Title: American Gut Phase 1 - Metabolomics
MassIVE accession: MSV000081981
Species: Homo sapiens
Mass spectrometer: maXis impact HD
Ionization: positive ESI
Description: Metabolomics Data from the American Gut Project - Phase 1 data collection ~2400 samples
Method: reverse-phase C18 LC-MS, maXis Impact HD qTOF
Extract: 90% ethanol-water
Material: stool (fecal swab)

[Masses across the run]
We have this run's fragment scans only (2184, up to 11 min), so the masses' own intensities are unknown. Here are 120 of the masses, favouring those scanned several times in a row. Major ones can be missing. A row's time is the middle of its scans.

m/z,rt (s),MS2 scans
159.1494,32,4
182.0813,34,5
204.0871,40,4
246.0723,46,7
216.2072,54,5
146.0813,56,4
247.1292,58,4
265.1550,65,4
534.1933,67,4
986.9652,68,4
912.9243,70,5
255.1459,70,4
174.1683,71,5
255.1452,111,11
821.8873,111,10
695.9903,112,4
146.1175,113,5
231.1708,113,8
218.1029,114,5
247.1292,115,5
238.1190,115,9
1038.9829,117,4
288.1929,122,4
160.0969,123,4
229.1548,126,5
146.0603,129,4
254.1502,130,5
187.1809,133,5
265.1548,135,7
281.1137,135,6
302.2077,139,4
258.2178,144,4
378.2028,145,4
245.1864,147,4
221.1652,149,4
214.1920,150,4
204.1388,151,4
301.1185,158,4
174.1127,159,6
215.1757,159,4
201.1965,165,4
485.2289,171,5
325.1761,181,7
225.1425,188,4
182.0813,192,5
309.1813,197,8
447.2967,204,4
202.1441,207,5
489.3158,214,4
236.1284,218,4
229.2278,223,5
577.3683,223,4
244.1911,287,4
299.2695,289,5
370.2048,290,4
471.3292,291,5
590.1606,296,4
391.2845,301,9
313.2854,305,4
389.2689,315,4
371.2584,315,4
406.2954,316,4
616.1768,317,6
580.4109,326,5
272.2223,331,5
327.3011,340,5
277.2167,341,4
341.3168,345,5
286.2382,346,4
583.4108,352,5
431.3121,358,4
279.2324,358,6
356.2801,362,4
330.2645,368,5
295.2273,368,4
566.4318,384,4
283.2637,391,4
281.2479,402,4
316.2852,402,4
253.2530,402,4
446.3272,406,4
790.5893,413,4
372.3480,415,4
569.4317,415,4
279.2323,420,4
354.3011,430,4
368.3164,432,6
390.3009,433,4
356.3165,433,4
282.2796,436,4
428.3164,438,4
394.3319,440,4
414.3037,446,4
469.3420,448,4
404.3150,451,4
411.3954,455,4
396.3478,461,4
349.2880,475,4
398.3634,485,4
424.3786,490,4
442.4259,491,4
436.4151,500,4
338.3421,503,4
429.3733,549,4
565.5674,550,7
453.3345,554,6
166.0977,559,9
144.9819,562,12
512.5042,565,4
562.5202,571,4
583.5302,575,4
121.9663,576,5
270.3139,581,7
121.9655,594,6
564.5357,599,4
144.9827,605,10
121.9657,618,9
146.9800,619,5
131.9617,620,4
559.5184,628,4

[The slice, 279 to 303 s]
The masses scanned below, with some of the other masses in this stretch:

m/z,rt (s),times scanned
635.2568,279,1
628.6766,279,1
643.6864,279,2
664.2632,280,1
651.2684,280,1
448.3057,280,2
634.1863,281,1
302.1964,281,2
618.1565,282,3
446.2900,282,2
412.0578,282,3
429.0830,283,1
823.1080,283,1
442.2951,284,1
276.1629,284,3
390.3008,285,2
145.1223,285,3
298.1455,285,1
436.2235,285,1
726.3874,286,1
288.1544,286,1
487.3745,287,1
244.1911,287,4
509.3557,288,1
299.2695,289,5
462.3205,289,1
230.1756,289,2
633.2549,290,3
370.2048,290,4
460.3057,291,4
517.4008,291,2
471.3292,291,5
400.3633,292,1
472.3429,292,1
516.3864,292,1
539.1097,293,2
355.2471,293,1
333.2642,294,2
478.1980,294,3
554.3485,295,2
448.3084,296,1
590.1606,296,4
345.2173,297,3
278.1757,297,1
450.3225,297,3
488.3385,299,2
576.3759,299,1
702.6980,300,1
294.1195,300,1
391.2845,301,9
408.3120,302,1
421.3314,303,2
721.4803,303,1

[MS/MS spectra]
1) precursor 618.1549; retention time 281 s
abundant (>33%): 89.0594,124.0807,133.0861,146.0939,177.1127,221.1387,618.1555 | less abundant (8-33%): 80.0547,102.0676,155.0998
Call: Low-mass fragments fit 133.0861 C6H13O3+, 89.0594 C4H9O2+. No formula scored well. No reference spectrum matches.

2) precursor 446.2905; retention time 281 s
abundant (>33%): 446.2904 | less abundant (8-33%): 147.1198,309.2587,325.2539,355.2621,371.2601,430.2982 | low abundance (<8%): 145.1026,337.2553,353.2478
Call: Ion formula probably C26H40NO5+. This scan alone may not settle the call.

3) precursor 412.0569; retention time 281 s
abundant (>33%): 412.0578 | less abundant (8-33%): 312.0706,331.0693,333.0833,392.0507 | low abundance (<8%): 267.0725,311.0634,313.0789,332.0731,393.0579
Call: [M+H]+ of C17H12F3N3O4S, probably Carboxylic acid celecoxib, NS(=O)(=O)c1ccc(-n2nc(C(F)(F)F)cc2-c2ccc(C(=O)O)cc2)cc1.
Peak formulas, by exact mass: 412.0578 C17H13F3N3O4S+ (precursor); 393.0579 C17H13F2N3O4S+•; 392.0507 C17H12F2N3O4S+; 332.0731 C17H12F2NO4+; 331.0693 C17H10F3N2O2+; 267.0725 C16H9F2N2+
Structure candidates for C17H12F3N3O4S [M+H]+, most likely first: 80% Carboxylic acid celecoxib, NS(=O)(=O)c1ccc(-n2nc(C(F)(F)F)cc2-c2ccc(C(=O)O)cc2)cc1; 20% other

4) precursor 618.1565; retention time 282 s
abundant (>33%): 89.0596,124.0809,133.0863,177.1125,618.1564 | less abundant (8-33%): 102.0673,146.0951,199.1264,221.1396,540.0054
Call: Low-mass fragments fit 133.0863 C6H13O3+, 89.0596 C4H9O2+. No formula scored well. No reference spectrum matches.

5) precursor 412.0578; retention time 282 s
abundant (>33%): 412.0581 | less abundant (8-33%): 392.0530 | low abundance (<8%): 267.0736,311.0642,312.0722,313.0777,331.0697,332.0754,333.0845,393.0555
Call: Ion formula C17H13F3N3O4S+; adduct and structure open. Likely class: Azoles.
Peak formulas, by exact mass: 412.0581 C17H13F3N3O4S+ (precursor); 333.0845 C17H12F3N2O2+; 331.0697 C17H10F3N2O2+; 313.0777 C17H11F2N2O2+; 312.0722 C14H11F3N2O3+•; 311.0642 C14H10F3N2O3+

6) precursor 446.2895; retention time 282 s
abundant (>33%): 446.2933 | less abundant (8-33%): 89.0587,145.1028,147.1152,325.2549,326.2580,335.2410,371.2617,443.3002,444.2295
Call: No formula scored well. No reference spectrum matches.

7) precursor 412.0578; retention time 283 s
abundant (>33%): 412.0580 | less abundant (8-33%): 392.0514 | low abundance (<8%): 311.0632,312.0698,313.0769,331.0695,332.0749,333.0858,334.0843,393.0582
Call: [M+H]+ of C17H12F3N3O4S, probably Carboxylic acid celecoxib, NS(=O)(=O)c1ccc(-n2nc(C(F)(F)F)cc2-c2ccc(C(=O)O)cc2)cc1.
Peak formulas, by exact mass: 412.0580 C17H13F3N3O4S+ (precursor); 393.0582 C17H13F2N3O4S+•; 392.0514 C17H12F2N3O4S+; 331.0695 C17H10F3N2O2+; 312.0698 C17H10F2N2O2+•
Structure candidates for C17H12F3N3O4S [M+H]+, most likely first: 82% Carboxylic acid celecoxib, NS(=O)(=O)c1ccc(-n2nc(C(F)(F)F)cc2-c2ccc(C(=O)O)cc2)cc1; 18% other

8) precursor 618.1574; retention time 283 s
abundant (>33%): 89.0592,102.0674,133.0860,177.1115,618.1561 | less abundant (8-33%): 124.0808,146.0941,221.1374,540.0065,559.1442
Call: Low-mass fragments fit 133.0860 C6H13O3+, 89.0592 C4H9O2+. No formula scored well. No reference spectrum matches.

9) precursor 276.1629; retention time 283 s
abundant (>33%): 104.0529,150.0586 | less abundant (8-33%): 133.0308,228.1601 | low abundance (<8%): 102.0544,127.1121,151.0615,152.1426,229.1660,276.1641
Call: [M+H]+ of C13H25NO3S, probably Met-C8:0, CCCCCCCC(=O)NC(CCSC)C(=O)O.
Peak formulas, by exact mass: 276.1641 C13H26NO3S+ (precursor); 228.1601 C12H22NO3+; 152.1426 C10H18N+; 150.0586 C5H12NO2S+; 133.0308 C5H9O2S+; 127.1121 C8H15O+; 104.0529 C4H10NS+
Structure candidates for C13H25NO3S [M+H]+, most likely first: 76% Met-C8:0, CCCCCCCC(=O)NC(CCSC)C(=O)O; 24% other

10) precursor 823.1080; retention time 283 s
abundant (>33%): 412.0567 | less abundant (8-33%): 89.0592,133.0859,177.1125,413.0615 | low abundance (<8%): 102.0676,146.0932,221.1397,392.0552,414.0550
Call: Appears at about the same time as scan 3, and together they fit one molecule, C17H12F3N3O4S, as [M+H]+ there and [2M+H]+ here. So this ion is probably C34H25F6N6O8S2+.
Peak formulas, by exact mass: 146.0932 C5H12N3O2+

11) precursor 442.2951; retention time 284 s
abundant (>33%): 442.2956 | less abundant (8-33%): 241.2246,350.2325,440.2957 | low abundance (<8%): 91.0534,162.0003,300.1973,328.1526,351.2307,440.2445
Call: Ion formula probably C27H40NO4+.

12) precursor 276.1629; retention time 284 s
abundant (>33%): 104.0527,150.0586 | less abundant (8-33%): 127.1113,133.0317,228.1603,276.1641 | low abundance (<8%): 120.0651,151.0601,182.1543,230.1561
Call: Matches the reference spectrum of Met-C8:0. Formula C13H25NO3S, ion [M+H]+, structure CCCCCCCC(=O)NC(CCSC)C(=O)O.
Peak formulas, by exact mass: 276.1641 C13H26NO3S+ (precursor); 228.1603 C12H22NO3+; 182.1543 C11H20NO+; 150.0586 C5H12NO2S+; 133.0317 C5H9O2S+; 127.1113 C8H15O+; 104.0527 C4H10NS+

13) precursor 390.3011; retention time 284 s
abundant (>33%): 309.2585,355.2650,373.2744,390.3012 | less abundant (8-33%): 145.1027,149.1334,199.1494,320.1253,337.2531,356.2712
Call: Ion formula C24H40NO3+; adduct and structure open. This scan alone may not settle the call.
Peak formulas, by exact mass: 390.3012 C24H40NO3+ (precursor); 373.2744 C24H37O3+; 337.2531 C24H33O+; 309.2585 C23H33+; 149.1334 C11H17+

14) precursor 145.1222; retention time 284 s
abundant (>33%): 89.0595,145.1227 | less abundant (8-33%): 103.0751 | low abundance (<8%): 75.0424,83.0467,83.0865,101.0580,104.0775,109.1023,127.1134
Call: Ion C8H17O2+, likely [M+H]+ of C8H16O2; structure open. This scan alone may not settle the call.
Peak formulas, by exact mass: 145.1227 C8H17O2+ (precursor); 103.0751 C5H11O2+; 83.0865 C6H11+
Structure candidates for C8H16O2 [M+H]+, most likely first: 21% octanoate, CCCCCCCC(=O)O; 5% 6-Methylheptanoic acid, CC(C)CCCCC(=O)O; 4% Methyl heptanoate, CCCCCCC(=O)OC; 70% other

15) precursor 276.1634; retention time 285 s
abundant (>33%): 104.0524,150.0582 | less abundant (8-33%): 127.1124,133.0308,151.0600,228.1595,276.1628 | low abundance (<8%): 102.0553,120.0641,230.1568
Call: Putatively Met-C8:0 (C13H25NO3S, [M+H]+): CCCCCCCC(=O)NC(CCSC)C(=O)O.
Peak formulas, by exact mass: 276.1628 C13H26NO3S+ (precursor); 230.1568 C12H24NOS+; 228.1595 C12H22NO3+; 150.0582 C5H12NO2S+; 133.0308 C5H9O2S+; 127.1124 C8H15O+; 104.0524 C4H10NS+; 102.0553 C4H8NO2+

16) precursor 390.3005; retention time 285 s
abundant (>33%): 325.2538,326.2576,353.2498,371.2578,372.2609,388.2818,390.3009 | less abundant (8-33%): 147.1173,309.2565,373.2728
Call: Ion formula probably C24H40NO3+.

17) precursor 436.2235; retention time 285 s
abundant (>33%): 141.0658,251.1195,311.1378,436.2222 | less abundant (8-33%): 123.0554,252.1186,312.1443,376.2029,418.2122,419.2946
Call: Ion formula probably C25H30N3O4+.

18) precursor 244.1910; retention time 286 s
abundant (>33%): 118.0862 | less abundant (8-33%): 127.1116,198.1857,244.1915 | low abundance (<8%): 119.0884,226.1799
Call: Ion formula C13H26NO3+; adduct and structure open. Likely class: Carboxylic acids and derivatives.
Peak formulas, by exact mass: 244.1915 C13H26NO3+ (precursor); 226.1799 C13H24NO2+; 198.1857 C12H24NO+; 127.1116 C8H15O+; 118.0862 C5H12NO2+

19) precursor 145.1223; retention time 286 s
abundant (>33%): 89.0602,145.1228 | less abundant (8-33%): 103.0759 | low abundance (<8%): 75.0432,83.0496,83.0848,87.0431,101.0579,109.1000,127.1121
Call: Ion C8H17O2+, likely [M+H]+ of C8H16O2; structure open. This scan alone may not settle the call.
Peak formulas, by exact mass: 145.1228 C8H17O2+ (precursor); 127.1121 C8H15O+; 103.0759 C5H11O2+; 87.0431 C4H7O2+; 83.0848 C6H11+; 83.0496 C5H7O+; 75.0432 C3H7O2+
Structure candidates for C8H16O2 [M+H]+, most likely first: 18% octanoate, CCCCCCCC(=O)O; 7% Methyl heptanoate, CCCCCCC(=O)OC; 6% Hexyl acetate, CCCCCCOC(C)=O; 69% other

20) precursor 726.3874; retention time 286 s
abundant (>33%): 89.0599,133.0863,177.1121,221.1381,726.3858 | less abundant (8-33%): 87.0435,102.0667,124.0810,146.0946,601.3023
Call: Low-mass fragments fit 133.0863 C6H13O3+, 89.0599 C4H9O2+, 87.0435 C4H7O2+. No formula scored well. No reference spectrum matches.

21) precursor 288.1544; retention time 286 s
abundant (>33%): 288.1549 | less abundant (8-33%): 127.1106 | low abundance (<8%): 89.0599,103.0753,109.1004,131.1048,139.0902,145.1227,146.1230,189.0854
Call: Low-mass fragments fit 145.1227 C8H17O2+, 103.0753 C5H11O2+, 89.0599 C4H9O2+. No formula scored well. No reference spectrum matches.

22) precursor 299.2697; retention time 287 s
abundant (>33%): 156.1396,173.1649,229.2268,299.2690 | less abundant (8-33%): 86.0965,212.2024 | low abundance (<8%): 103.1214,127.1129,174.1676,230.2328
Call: Ion C17H35N2O2+, likely [M+H]+ of C17H34N2O2; structure open.
Peak formulas, by exact mass: 299.2690 C17H35N2O2+ (precursor); 229.2268 C13H29N2O+; 173.1649 C9H21N2O+; 86.0965 C5H12N+
Structure candidates for C17H34N2O2 [M+H]+, most likely first: 18% CCCCCCCC(=O)NCCCCCNC(=O)CCC (in silico); 5% 6-methyl-N-[5-(2-methylpropanoylamino)pentyl]heptanamide, CC(C)CCCCC(=O)NCCCCCNC(=O)C(C)C; 77% other

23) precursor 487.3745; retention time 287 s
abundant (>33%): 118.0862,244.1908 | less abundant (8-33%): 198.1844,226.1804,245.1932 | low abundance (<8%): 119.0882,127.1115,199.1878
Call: Ion formula probably C26H51N2O6+.
Peak formulas, by exact mass: 244.1908 C13H26NO3+; 226.1804 C13H24NO2+; 198.1844 C12H24NO+; 127.1115 C8H15O+; 118.0862 C5H12NO2+

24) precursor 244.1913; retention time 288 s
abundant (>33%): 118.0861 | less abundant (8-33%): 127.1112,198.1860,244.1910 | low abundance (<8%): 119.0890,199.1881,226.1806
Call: Ion formula C13H26NO3+; adduct and structure open.
Peak formulas, by exact mass: 244.1910 C13H26NO3+ (precursor); 198.1860 C12H24NO+; 127.1112 C8H15O+; 118.0861 C5H12NO2+

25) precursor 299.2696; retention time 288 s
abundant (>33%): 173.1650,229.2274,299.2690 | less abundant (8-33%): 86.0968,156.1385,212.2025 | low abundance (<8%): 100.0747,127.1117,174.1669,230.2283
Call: Ion C17H35N2O2+, likely [M+H]+ of C17H34N2O2; structure open. Likely class: Fatty Acyls.
Peak formulas, by exact mass: 299.2690 C17H35N2O2+ (precursor); 229.2274 C13H29N2O+; 173.1650 C9H21N2O+; 156.1385 C9H18NO+; 127.1117 C8H15O+; 86.0968 C5H12N+
Structure candidates for C17H34N2O2 [M+H]+, most likely first: 18% CCCCCCCC(=O)NCCCCCNC(=O)CCC (in silico); 5% 6-methyl-N-[5-(2-methylpropanoylamino)pentyl]heptanamide, CC(C)CCCCC(=O)NCCCCCNC(=O)C(C)C; 77% other

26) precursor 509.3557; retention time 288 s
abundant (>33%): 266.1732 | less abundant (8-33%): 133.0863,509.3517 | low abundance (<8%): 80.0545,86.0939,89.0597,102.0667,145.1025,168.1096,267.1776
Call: Ion formula probably C26H50N2NaO6+. Another ion of the same compound would help confirm this.
Peak formulas, by exact mass: 509.3517 C26H50N2NaO6+ (precursor); 266.1732 C13H25NNaO3+

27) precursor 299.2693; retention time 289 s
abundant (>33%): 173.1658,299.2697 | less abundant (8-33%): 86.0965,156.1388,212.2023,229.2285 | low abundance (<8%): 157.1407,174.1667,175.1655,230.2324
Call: Ion C17H35N2O2+, likely [M+H]+ of C17H34N2O2; structure open. Likely class: Fatty Acyls.
Peak formulas, by exact mass: 299.2697 C17H35N2O2+ (precursor); 173.1658 C9H21N2O+; 156.1388 C9H18NO+; 86.0965 C5H12N+
Structure candidates for C17H34N2O2 [M+H]+, most likely first: 18% CCCCCCCC(=O)NCCCCCNC(=O)CCC (in silico); 5% 6-methyl-N-[5-(2-methylpropanoylamino)pentyl]heptanamide, CC(C)CCCCC(=O)NCCCCCNC(=O)C(C)C; 77% other

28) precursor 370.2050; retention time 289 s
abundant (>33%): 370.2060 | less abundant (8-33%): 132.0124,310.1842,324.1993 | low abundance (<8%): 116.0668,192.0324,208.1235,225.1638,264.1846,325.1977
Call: Ion formula probably C19H32NO4S+. This scan alone may not settle the call.

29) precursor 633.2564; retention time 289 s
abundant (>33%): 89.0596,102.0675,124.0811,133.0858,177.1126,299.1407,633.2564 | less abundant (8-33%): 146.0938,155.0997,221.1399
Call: Low-mass fragments fit 133.0858 C6H13O3+, 89.0596 C4H9O2+. No formula scored well. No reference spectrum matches.

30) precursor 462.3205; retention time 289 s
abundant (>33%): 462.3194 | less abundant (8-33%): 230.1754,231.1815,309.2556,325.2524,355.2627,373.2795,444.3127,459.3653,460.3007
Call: Ion formula probably C27H44NO5+. This scan alone may not settle the call.

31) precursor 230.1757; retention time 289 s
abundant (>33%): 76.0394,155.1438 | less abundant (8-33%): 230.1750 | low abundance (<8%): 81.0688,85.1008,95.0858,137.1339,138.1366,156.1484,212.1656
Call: [M+H]+ of C12H23NO3, probably Gly-C10:0, CCCCCCCCCC(=O)NCC(=O)O. Likely class: Carboxylic acids and derivatives.
Peak formulas, by exact mass: 230.1750 C12H24NO3+ (precursor); 155.1438 C10H19O+; 95.0858 C7H11+; 85.1008 C6H13+; 76.0394 C2H6NO2+
Structure candidates for C12H23NO3 [M+H]+, most likely first: 75% Gly-C10:0, CCCCCCCCCC(=O)NCC(=O)O; 25% other

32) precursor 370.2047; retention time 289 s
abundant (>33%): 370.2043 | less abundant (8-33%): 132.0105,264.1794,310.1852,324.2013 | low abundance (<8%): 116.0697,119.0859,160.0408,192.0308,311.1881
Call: Ion formula probably C19H32NO4S+. This scan alone may not settle the call.

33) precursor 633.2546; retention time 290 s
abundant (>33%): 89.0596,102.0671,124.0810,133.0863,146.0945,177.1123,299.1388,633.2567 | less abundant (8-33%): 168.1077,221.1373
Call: Low-mass fragments fit 133.0863 C6H13O3+, 89.0596 C4H9O2+. No formula scored well. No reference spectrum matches.

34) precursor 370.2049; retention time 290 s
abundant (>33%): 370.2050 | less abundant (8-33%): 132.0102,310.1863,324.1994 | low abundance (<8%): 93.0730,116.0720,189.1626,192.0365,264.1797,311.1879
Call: Ion formula probably C19H32NO4S+. This scan alone may not settle the call.

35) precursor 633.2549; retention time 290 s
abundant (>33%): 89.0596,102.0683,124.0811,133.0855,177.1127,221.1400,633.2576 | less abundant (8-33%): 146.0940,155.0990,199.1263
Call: Low-mass fragments fit 133.0855 C6H13O3+, 89.0596 C4H9O2+. No formula scored well. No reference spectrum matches.

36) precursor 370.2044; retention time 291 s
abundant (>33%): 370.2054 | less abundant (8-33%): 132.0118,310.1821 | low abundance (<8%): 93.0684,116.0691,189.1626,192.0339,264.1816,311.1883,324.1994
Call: Ion formula probably C19H32NO4S+. This scan alone may not settle the call.

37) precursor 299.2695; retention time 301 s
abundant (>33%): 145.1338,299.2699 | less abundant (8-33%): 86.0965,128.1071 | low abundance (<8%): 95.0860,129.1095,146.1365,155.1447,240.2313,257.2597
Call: Ion C17H35N2O2+, likely [M+H]+ of C17H34N2O2; structure open. Likely class: Carboximidic acids and derivatives.
Peak formulas, by exact mass: 299.2699 C17H35N2O2+ (precursor); 257.2597 C15H33N2O+; 240.2313 C15H30NO+; 145.1338 C7H17N2O+; 128.1071 C7H14NO+; 86.0965 C5H12N+
Structure candidates for C17H34N2O2 [M+H]+, most likely first: 22% CCCCCCCCCC(=O)NCCCCCNC(C)=O (in silico); 78% other

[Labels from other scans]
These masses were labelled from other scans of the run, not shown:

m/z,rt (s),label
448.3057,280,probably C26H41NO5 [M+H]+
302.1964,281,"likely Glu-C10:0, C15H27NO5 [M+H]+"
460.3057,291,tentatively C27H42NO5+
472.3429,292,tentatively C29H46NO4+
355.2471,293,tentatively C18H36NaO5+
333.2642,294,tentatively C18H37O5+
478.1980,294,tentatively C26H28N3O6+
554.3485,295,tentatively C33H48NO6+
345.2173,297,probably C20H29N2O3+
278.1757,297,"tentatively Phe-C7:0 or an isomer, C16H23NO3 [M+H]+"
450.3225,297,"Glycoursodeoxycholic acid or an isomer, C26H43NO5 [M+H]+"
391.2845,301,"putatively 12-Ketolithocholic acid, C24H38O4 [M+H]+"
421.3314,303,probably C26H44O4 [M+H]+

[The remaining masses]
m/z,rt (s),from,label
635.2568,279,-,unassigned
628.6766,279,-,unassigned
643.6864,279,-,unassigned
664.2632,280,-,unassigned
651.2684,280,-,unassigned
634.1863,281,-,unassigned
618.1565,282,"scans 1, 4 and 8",unassigned
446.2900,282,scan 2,tentatively C26H40NO5+
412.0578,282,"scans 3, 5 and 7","likely Carboxylic acid celecoxib, C17H12F3N3O4S [M+H]+"
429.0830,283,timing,probably [M+NH4]+ of the molecule that gives 412.0578 (likely Carboxylic acid celecoxib)
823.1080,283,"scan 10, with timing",probably [2M+H]+ of the molecule that gives 412.0578 (likely Carboxylic acid celecoxib)
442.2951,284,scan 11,tentatively C27H40NO4+
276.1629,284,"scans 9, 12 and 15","likely Met-C8:0, C13H25NO3S [M+H]+"
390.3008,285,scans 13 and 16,probably C24H40NO3+
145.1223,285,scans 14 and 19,probably C8H16O2 [M+H]+
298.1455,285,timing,probably [M+Na]+ of the molecule that gives 276.1629 (likely Met-C8:0)
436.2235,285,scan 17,tentatively C25H30N3O4+
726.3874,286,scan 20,unassigned
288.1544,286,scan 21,unassigned
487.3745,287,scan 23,tentatively C26H51N2O6+
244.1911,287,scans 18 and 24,C13H26NO3+
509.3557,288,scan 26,tentatively C26H50N2NaO6+
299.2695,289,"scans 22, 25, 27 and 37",probably C17H34N2O2 [M+H]+
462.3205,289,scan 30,tentatively C27H44NO5+
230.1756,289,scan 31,"likely Gly-C10:0, C12H23NO3 [M+H]+"
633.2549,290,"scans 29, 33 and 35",unassigned
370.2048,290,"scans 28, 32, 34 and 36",tentatively C19H32NO4S+
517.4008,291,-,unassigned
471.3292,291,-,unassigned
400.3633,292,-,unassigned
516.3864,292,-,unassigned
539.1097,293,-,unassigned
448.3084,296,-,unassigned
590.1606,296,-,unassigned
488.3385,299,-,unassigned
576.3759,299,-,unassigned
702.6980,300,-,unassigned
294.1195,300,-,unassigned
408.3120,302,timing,probably [M+NH4]+ of the molecule that gives 391.2845 (putatively 12-Ketolithocholic acid)
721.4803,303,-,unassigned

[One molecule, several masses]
- At 282 s, 3 masses probably come from one molecule, likely Carboxylic acid celecoxib (C17H12F3N3O4S): 412.0578 [M+H]+, 429.0830 [M+NH4]+ and 823.1080 [2M+H]+.
- At 284 s, 2 masses probably come from one molecule, likely Met-C8:0 (C13H25NO3S): 276.1629 [M+H]+ and 298.1455 [M+Na]+.
- At 301 s, 2 masses probably come from one molecule, putatively 12-Ketolithocholic acid (C24H38O4): 391.2845 [M+H]+ and 408.3120 [M+NH4]+.